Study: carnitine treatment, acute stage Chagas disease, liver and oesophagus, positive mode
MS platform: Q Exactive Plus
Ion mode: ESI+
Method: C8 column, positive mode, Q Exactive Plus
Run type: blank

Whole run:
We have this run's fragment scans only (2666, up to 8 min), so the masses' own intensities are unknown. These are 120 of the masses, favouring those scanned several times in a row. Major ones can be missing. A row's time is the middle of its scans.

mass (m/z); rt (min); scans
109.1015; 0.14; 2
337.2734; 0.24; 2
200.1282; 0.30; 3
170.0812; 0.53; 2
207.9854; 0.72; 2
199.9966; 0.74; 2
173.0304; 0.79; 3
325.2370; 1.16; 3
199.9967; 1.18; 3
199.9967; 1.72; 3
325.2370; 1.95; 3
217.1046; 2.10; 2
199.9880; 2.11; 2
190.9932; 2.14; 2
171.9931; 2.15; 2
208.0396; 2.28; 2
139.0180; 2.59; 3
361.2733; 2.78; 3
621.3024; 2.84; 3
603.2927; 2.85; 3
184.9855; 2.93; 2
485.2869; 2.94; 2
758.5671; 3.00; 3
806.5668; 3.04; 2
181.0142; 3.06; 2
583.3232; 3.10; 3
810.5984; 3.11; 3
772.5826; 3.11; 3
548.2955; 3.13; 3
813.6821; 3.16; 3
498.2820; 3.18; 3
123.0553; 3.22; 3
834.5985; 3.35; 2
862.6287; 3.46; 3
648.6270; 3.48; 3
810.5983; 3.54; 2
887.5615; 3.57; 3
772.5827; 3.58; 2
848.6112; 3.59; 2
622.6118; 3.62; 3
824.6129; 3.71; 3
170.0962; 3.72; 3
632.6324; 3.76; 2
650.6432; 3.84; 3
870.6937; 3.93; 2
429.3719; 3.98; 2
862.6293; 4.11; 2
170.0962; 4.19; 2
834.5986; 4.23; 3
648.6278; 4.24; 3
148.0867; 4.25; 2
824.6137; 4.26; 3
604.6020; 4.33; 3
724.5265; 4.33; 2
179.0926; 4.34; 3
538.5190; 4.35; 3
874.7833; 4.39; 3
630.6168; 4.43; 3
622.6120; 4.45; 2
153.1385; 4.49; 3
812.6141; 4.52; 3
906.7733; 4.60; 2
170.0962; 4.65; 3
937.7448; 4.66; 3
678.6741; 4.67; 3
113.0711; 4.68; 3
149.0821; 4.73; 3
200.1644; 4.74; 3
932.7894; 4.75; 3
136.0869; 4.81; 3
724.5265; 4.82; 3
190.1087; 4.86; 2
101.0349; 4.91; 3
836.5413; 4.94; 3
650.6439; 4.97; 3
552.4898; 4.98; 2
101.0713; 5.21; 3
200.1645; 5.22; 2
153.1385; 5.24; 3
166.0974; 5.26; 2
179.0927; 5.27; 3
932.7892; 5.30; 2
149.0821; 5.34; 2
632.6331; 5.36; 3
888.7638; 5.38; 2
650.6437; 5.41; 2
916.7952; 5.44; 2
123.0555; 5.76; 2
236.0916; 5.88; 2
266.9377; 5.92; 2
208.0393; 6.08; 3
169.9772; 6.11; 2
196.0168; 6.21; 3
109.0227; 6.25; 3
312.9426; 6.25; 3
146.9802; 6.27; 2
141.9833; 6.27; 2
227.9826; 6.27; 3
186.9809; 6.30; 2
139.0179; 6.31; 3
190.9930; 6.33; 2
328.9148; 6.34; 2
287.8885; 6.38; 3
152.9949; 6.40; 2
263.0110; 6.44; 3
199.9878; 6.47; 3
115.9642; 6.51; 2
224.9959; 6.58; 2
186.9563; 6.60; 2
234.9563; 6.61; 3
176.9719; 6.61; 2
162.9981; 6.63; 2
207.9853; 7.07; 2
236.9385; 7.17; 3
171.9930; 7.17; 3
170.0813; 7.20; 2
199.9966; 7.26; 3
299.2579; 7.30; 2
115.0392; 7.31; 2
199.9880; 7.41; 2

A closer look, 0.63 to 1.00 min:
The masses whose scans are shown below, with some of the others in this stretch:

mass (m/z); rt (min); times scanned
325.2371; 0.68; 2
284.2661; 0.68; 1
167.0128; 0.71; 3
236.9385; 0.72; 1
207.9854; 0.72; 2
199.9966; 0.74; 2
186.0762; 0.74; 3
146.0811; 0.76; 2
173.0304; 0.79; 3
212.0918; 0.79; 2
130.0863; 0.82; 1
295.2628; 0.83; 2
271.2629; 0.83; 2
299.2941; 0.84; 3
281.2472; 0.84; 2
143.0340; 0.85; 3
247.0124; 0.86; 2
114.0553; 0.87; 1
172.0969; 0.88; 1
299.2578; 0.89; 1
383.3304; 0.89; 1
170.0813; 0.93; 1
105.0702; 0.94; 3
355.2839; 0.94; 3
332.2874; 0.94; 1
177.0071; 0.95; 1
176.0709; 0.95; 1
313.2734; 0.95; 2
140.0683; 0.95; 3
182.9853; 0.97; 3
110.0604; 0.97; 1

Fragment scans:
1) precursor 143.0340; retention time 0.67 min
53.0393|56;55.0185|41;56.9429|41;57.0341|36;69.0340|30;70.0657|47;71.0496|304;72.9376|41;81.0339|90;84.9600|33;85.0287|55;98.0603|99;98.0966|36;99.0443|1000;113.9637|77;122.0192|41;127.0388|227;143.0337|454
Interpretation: Composition C6H7O4+; not identified further. Confidence 0.98.
Assigned peaks:
- 143.0337 = C6H7O4+ (precursor)
- 99.0443 = C5H7O2+ (loss of CO2)
- 85.0287 = C4H5O2+ (loss of C2H2O2)
- 81.0339 = C5H5O+ (loss of CH2O3)
- 71.0496 = C4H7O+ (loss of C2O3)
- 55.0185 = C3H3O+ (loss of C3H4O3)
- 53.0393 = C4H5+ (loss of C2H2O4)

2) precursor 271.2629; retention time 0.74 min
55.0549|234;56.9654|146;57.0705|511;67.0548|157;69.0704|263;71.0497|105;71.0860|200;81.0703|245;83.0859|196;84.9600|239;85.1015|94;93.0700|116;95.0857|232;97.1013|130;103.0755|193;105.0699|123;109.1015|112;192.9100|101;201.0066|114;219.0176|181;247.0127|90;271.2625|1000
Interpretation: Ion C17H35O2+, likely [M+H]+ of C17H34O2; structure open. Confidence 0.96. Likely class: Fatty Acyls.
Assigned peaks:
- 271.2625 = C17H35O2+ (precursor)
- 109.1015 = C8H13+
- 103.0755 = C5H11O2+
- 97.1013 = C7H13+
- 95.0857 = C7H11+
- 93.0700 = C7H9+
- 85.1015 = C6H13+
- 83.0859 = C6H11+
- 81.0703 = C6H9+
- 71.0860 = C5H11+
- 71.0497 = C4H7O+
- 69.0704 = C5H9+
- 67.0548 = C5H7+
- 57.0705 = C4H9+
- 55.0549 = C4H7+

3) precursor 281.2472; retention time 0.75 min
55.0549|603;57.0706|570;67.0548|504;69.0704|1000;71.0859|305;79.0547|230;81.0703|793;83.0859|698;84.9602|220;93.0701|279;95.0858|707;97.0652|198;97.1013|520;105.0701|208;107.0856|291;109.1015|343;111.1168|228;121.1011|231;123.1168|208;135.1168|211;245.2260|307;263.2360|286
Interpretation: Composition C18H33O2+; not identified further. Confidence 1.00. Likely class: Fatty Acyls.
Assigned peaks:
- 245.2260 = C18H29+ (loss of 2 H2O)
- 135.1168 = C10H15+
- 123.1168 = C9H15+
- 121.1011 = C9H13+
- 111.1168 = C8H15+
- 109.1015 = C8H13+
- 107.0856 = C8H11+
- 105.0701 = C8H9+
- 97.1013 = C7H13+
- 97.0652 = C6H9O+
- 95.0858 = C7H11+
- 93.0701 = C7H9+
- 83.0859 = C6H11+
- 81.0703 = C6H9+
- 79.0547 = C6H7+
- 71.0859 = C5H11+
- 69.0704 = C5H9+
- 67.0548 = C5H7+
- 57.0706 = C4H9+
- 55.0549 = C4H7+

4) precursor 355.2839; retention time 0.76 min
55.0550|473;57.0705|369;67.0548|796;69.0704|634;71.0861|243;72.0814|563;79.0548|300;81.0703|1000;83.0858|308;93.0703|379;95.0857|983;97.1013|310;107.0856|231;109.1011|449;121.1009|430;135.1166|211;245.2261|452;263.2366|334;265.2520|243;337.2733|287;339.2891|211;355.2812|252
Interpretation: Ion C21H39O4+, likely [M+H]+ of C21H38O4; structure open. Confidence 0.94. Likely class: Fatty Acyls.
Assigned peaks:
- 355.2812 = C21H39O4+ (precursor)
- 337.2733 = C21H37O3+ (loss of H2O)
- 263.2366 = C18H31O+ (loss of C3H8O3)
- 245.2261 = C18H29+
- 135.1166 = C10H15+
- 121.1009 = C9H13+
- 109.1011 = C8H13+
- 107.0856 = C8H11+
- 97.1013 = C7H13+
- 95.0857 = C7H11+
- 93.0703 = C7H9+
- 83.0858 = C6H11+
- 81.0703 = C6H9+
- 79.0548 = C6H7+
- 71.0861 = C5H11+
- 69.0704 = C5H9+
- 67.0548 = C5H7+
- 57.0705 = C4H9+
- 55.0550 = C4H7+

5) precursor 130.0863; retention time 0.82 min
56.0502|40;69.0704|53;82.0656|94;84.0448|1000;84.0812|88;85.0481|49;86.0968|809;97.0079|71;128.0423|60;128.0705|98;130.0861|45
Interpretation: Composition C6H12NO2+; not identified further. Confidence 0.99.
Assigned peaks:
- 130.0861 = C6H12NO2+ (precursor)
- 86.0968 = C5H12N+ (loss of CO2)
- 84.0812 = C5H10N+ (loss of CH2O2)
- 84.0448 = C4H6NO+ (loss of C2H6O)
- 82.0656 = C5H8N+ (loss of CH4O2)
- 69.0704 = C5H9+ (loss of CH3NO2)

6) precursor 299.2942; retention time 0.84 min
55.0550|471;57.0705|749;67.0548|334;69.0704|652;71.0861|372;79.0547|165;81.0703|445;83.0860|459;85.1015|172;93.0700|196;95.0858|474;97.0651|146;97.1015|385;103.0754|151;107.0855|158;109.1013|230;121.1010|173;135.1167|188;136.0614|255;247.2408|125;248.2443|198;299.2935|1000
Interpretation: Ion C19H39O2+, likely [M+H]+ of C19H38O2; structure open. Confidence 0.98. Likely class: Fatty Acyls.
Assigned peaks:
- 299.2935 = C19H39O2+ (precursor)
- 135.1167 = C10H15+
- 121.1010 = C9H13+
- 109.1013 = C8H13+
- 107.0855 = C8H11+
- 103.0754 = C5H11O2+
- 97.1015 = C7H13+
- 97.0651 = C6H9O+
- 95.0858 = C7H11+
- 93.0700 = C7H9+
- 85.1015 = C6H13+
- 83.0860 = C6H11+
- 81.0703 = C6H9+
- 79.0547 = C6H7+
- 71.0861 = C5H11+
- 69.0704 = C5H9+
- 67.0548 = C5H7+
- 57.0705 = C4H9+
- 55.0550 = C4H7+

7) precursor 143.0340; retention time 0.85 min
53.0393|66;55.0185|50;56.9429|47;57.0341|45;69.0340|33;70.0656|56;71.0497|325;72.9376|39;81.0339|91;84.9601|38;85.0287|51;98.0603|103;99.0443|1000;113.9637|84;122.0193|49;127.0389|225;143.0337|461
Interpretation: Composition C6H7O4+; not identified further. Confidence 0.98.
Assigned peaks:
- 143.0337 = C6H7O4+ (precursor)
- 99.0443 = C5H7O2+ (loss of CO2)
- 85.0287 = C4H5O2+ (loss of C2H2O2)
- 81.0339 = C5H5O+ (loss of CH2O3)
- 71.0497 = C4H7O+ (loss of C2O3)
- 57.0341 = C3H5O+ (loss of C3H2O3)
- 55.0185 = C3H3O+ (loss of C3H4O3)
- 53.0393 = C4H5+ (loss of C2H2O4)

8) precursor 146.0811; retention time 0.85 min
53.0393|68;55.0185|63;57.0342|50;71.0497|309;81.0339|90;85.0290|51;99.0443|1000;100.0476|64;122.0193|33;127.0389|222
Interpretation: Composition C6H12NO3+; not identified further. Confidence 0.94.
Assigned peaks:
- 99.0443 = C5H7O2+ (loss of CH5NO)
- 85.0290 = C4H5O2+ (loss of C2H7NO)
- 81.0339 = C5H5O+
- 71.0497 = C4H7O+ (loss of C2H5NO2)
- 57.0342 = C3H5O+ (loss of C3H7NO2)
- 55.0185 = C3H3O+ (loss of C3H9NO2)
- 53.0393 = C4H5+ (loss of C2H7NO3)

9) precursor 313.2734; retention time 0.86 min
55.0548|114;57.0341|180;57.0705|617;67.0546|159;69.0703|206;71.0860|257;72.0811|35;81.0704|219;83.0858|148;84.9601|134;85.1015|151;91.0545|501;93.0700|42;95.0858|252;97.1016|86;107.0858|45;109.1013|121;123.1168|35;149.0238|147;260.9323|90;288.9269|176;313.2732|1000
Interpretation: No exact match. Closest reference: MG 22:0 ([M+H-H2O]+ 397.3676), shifted by -84.0939 (-C6H12). (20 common, 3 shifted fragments) That gives C19H37O3+. The formula is firmer than the structure.
Assigned peaks:
- 313.2732 = C19H37O3+ (precursor)
- 123.1168 = C9H15+
- 109.1013 = C8H13+
- 107.0858 = C8H11+
- 97.1016 = C7H13+
- 95.0858 = C7H11+
- 93.0700 = C7H9+
- 91.0545 = C7H7+
- 85.1015 = C6H13+
- 83.0858 = C6H11+
- 81.0704 = C6H9+
- 71.0860 = C5H11+
- 69.0703 = C5H9+
- 67.0546 = C5H7+
- 57.0705 = C4H9+
- 57.0341 = C3H5O+
- 55.0548 = C4H7+

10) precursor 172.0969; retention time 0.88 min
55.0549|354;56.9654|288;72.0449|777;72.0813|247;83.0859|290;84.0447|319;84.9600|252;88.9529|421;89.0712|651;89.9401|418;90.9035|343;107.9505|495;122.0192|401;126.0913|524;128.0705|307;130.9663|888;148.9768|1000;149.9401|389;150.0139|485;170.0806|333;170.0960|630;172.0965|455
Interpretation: Ion formula probably C8H14NO3+.

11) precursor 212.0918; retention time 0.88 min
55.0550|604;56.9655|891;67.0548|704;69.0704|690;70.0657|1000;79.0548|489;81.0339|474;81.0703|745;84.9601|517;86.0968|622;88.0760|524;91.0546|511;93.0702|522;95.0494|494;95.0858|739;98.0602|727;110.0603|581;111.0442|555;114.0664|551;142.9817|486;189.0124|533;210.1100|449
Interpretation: Composition C10H14NO4+; not identified further. A better scan would help confirm this. Confidence 0.96.
Structure candidates for C10H13NO4 [M+H]+, most likely first:
- CC12C(=O)N(O)C(=O)C1(C)C1CCC2O1, p=0.06
- Farinomalein, CC(C)C1=CC(=O)N(CCC(=O)O)C1=O, p=0.04
- something else, p=0.90
Assigned peaks:
- 111.0442 = C6H7O2+
- 110.0603 = C6H8NO+
- 98.0602 = C5H8NO+
- 95.0858 = C7H11+
- 95.0494 = C6H7O+
- 93.0702 = C7H9+
- 91.0546 = C7H7+
- 88.0760 = C4H10NO+
- 81.0703 = C6H9+
- 81.0339 = C5H5O+
- 79.0548 = C6H7+
- 70.0657 = C4H8N+
- 69.0704 = C5H9+
- 67.0548 = C5H7+
- 55.0550 = C4H7+

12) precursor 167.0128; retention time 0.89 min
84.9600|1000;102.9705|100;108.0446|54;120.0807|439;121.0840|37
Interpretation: Probably not a sample metabolite as such: calcium adduct ion, CaC5H7N2O2+. Confidence 0.86.

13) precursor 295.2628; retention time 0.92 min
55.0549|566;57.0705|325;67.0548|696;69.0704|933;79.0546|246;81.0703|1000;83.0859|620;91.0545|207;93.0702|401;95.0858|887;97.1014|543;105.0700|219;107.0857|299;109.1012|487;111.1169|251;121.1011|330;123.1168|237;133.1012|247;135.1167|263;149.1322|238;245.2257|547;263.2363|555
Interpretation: A weak lead: FA 18:1;O methyl ester, C19H36O3, [M+H-H2O]+. Confidence 0.66.
Assigned peaks:
- 149.1322 = C11H17+
- 135.1167 = C10H15+
- 133.1012 = C10H13+
- 123.1168 = C9H15+
- 121.1011 = C9H13+
- 111.1169 = C8H15+
- 109.1012 = C8H13+
- 107.0857 = C8H11+
- 105.0700 = C8H9+
- 97.1014 = C7H13+
- 95.0858 = C7H11+
- 93.0702 = C7H9+
- 91.0545 = C7H7+
- 83.0859 = C6H11+
- 81.0703 = C6H9+
- 79.0546 = C6H7+
- 69.0704 = C5H9+
- 67.0548 = C5H7+
- 57.0705 = C4H9+
- 55.0549 = C4H7+

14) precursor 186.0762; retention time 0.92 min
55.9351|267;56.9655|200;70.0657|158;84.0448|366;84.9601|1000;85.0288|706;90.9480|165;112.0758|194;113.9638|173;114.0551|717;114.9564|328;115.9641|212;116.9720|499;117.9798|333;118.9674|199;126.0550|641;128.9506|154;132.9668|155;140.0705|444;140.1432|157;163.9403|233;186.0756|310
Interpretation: Ion formula probably C8H12NO4+. Some main peaks are unassigned, so the spectrum may be mixed.

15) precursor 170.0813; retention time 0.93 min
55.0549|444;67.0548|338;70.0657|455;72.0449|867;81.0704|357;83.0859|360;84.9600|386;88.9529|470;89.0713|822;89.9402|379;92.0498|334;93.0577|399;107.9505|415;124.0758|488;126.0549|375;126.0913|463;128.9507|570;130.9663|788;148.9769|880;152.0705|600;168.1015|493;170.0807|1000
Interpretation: Ion C8H12NO3+, likely [M+H]+ of C8H11NO3; structure open. Confidence 0.76.
Assigned peaks:
- 170.0807 = C8H12NO3+ (precursor)
- 152.0705 = C8H10NO2+ (loss of H2O)
- 126.0913 = C7H12NO+ (loss of CO2)
- 126.0549 = C6H8NO2+ (loss of C2H4O)
- 124.0758 = C7H10NO+ (loss of CH2O2)
- 93.0577 = C6H7N+•
- 92.0498 = C6H6N+ (loss of C2H6O3)
- 83.0859 = C6H11+ (loss of C2HNO3)
- 81.0704 = C6H9+ (loss of C2H3NO3)
- 72.0449 = C3H6NO+ (loss of C5H6O2)
- 70.0657 = C4H8N+
- 67.0548 = C5H7+
- 55.0549 = C4H7+

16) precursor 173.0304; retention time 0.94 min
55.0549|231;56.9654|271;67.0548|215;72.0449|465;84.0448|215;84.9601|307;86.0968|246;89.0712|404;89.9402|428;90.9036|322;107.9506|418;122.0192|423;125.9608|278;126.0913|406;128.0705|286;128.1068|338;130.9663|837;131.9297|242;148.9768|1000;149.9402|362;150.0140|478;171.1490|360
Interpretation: Reads as inorganic or metal-containing ion. A better scan would help confirm this. Confidence 0.78.

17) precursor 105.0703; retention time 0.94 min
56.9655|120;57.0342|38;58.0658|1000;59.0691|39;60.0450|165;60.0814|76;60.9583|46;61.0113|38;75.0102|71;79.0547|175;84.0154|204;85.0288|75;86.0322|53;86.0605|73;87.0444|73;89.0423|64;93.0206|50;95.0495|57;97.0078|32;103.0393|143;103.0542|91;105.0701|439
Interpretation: Ion formula probably C8H9+. May be an in-source fragment. Some main peaks are unassigned, so the spectrum may be mixed.

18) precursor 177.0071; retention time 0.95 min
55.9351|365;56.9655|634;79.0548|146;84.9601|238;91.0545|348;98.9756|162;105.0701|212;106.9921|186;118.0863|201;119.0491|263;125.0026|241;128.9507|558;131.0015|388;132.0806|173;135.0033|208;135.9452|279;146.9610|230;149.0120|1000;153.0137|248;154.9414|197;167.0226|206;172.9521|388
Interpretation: Probably not a sample metabolite as such: iron adduct ion, FeC2H9N4O2+. Confidence 0.94.

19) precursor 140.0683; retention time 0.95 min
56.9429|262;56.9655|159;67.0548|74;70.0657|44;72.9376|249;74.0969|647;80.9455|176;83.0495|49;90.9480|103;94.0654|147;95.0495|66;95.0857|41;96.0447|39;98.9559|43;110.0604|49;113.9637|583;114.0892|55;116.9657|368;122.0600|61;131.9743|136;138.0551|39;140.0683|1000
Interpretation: Reads as inorganic or metal-containing ion. A better scan would help confirm this. Confidence 0.78.

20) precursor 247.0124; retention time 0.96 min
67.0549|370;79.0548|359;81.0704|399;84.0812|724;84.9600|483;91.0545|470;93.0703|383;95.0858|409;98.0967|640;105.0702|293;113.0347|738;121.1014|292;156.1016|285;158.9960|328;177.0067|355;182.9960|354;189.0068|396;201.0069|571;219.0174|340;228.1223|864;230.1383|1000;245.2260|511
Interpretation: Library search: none. No formula scored well. Losses from the precursor: CO to 219.0174, CH2O2 to 201.0069, CH2O2 + H2O to 182.9960, C6H10O5 to 84.9600. Low-mass fragments fit 113.0347 C4H5N2O2+, 67.0549 C5H7+.

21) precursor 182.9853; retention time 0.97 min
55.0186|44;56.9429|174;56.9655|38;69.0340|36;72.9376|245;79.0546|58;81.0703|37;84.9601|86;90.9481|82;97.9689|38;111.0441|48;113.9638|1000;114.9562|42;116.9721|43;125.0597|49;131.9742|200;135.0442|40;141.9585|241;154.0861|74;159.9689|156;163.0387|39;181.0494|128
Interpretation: Probably not a sample metabolite as such: iron adduct ion, FeC5H7N2O2+. Confidence 0.76.

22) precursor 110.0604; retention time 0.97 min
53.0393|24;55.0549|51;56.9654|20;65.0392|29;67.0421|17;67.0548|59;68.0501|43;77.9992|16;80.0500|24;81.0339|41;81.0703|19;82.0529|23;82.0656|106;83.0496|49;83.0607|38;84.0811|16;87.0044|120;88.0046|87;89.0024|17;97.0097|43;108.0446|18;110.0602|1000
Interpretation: Composition C6H8NO+; not identified further. A better scan would help confirm this. Confidence 0.98.
Assigned peaks:
- 110.0602 = C6H8NO+ (precursor)
- 83.0496 = C5H7O+ (loss of HCN)
- 82.0656 = C5H8N+ (loss of CO)
- 81.0339 = C5H5O+ (loss of CH3N)
- 80.0500 = C5H6N+ (loss of CH2O)
- 68.0501 = C4H6N+ (loss of C2H2O)
- 67.0548 = C5H7+ (loss of HNCO)
- 65.0392 = C5H5+ (loss of CH3NO)
- 55.0549 = C4H7+ (loss of C2HNO)
- 53.0393 = C4H5+ (loss of C2H3NO)

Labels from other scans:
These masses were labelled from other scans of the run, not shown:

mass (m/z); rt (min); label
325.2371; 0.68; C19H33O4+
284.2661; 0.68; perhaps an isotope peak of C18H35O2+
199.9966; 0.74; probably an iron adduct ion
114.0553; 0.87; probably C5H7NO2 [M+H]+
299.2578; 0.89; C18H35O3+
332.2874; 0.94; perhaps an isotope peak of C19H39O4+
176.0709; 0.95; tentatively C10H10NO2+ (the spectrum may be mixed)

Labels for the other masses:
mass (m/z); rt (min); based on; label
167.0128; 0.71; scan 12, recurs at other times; probably a calcium adduct ion (perhaps background, or a peak's tail)
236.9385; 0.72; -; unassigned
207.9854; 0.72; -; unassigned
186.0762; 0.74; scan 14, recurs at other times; tentatively C8H12NO4+ (the spectrum may be mixed) (perhaps background, or a peak's tail)
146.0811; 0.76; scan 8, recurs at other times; C6H12NO3+ (perhaps background, or a peak's tail)
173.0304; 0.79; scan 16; probably an inorganic or metal-containing ion
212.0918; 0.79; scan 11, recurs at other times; probably C10H14NO4+ (perhaps background, or a peak's tail)
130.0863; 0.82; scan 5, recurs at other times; C6H12NO2+ (perhaps background, or a peak's tail)
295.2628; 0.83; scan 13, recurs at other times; tentatively FA 18:1;O methyl ester, C19H36O3 [M+H-H2O]+ (perhaps background, or a peak's tail)
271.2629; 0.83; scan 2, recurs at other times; probably C17H34O2 [M+H]+ (perhaps background, or a peak's tail)
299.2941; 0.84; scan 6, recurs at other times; probably C19H38O2 [M+H]+ (perhaps background, or a peak's tail)
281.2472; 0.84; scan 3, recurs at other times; C18H33O2+ (perhaps background, or a peak's tail)
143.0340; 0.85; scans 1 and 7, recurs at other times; C6H7O4+ (perhaps background, or a peak's tail)
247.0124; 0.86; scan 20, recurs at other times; unassigned (perhaps background, or a peak's tail)
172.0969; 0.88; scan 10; tentatively C8H14NO3+
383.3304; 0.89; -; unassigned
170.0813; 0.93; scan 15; probably C8H11NO3 [M+H]+
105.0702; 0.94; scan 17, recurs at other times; tentatively C8H9+ (the spectrum may be mixed) (perhaps background, or a peak's tail)
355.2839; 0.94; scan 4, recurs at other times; probably C21H38O4 [M+H]+ (perhaps background, or a peak's tail)
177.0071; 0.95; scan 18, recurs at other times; probably an iron adduct ion (perhaps background, or a peak's tail)
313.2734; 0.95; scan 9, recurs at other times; C19H37O3+ (perhaps background, or a peak's tail)
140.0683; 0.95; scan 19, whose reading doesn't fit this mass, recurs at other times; unassigned (perhaps background, or a peak's tail)
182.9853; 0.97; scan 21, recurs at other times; probably an iron adduct ion (perhaps background, or a peak's tail)
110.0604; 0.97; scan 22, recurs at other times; probably C6H8NO+ (perhaps background, or a peak's tail)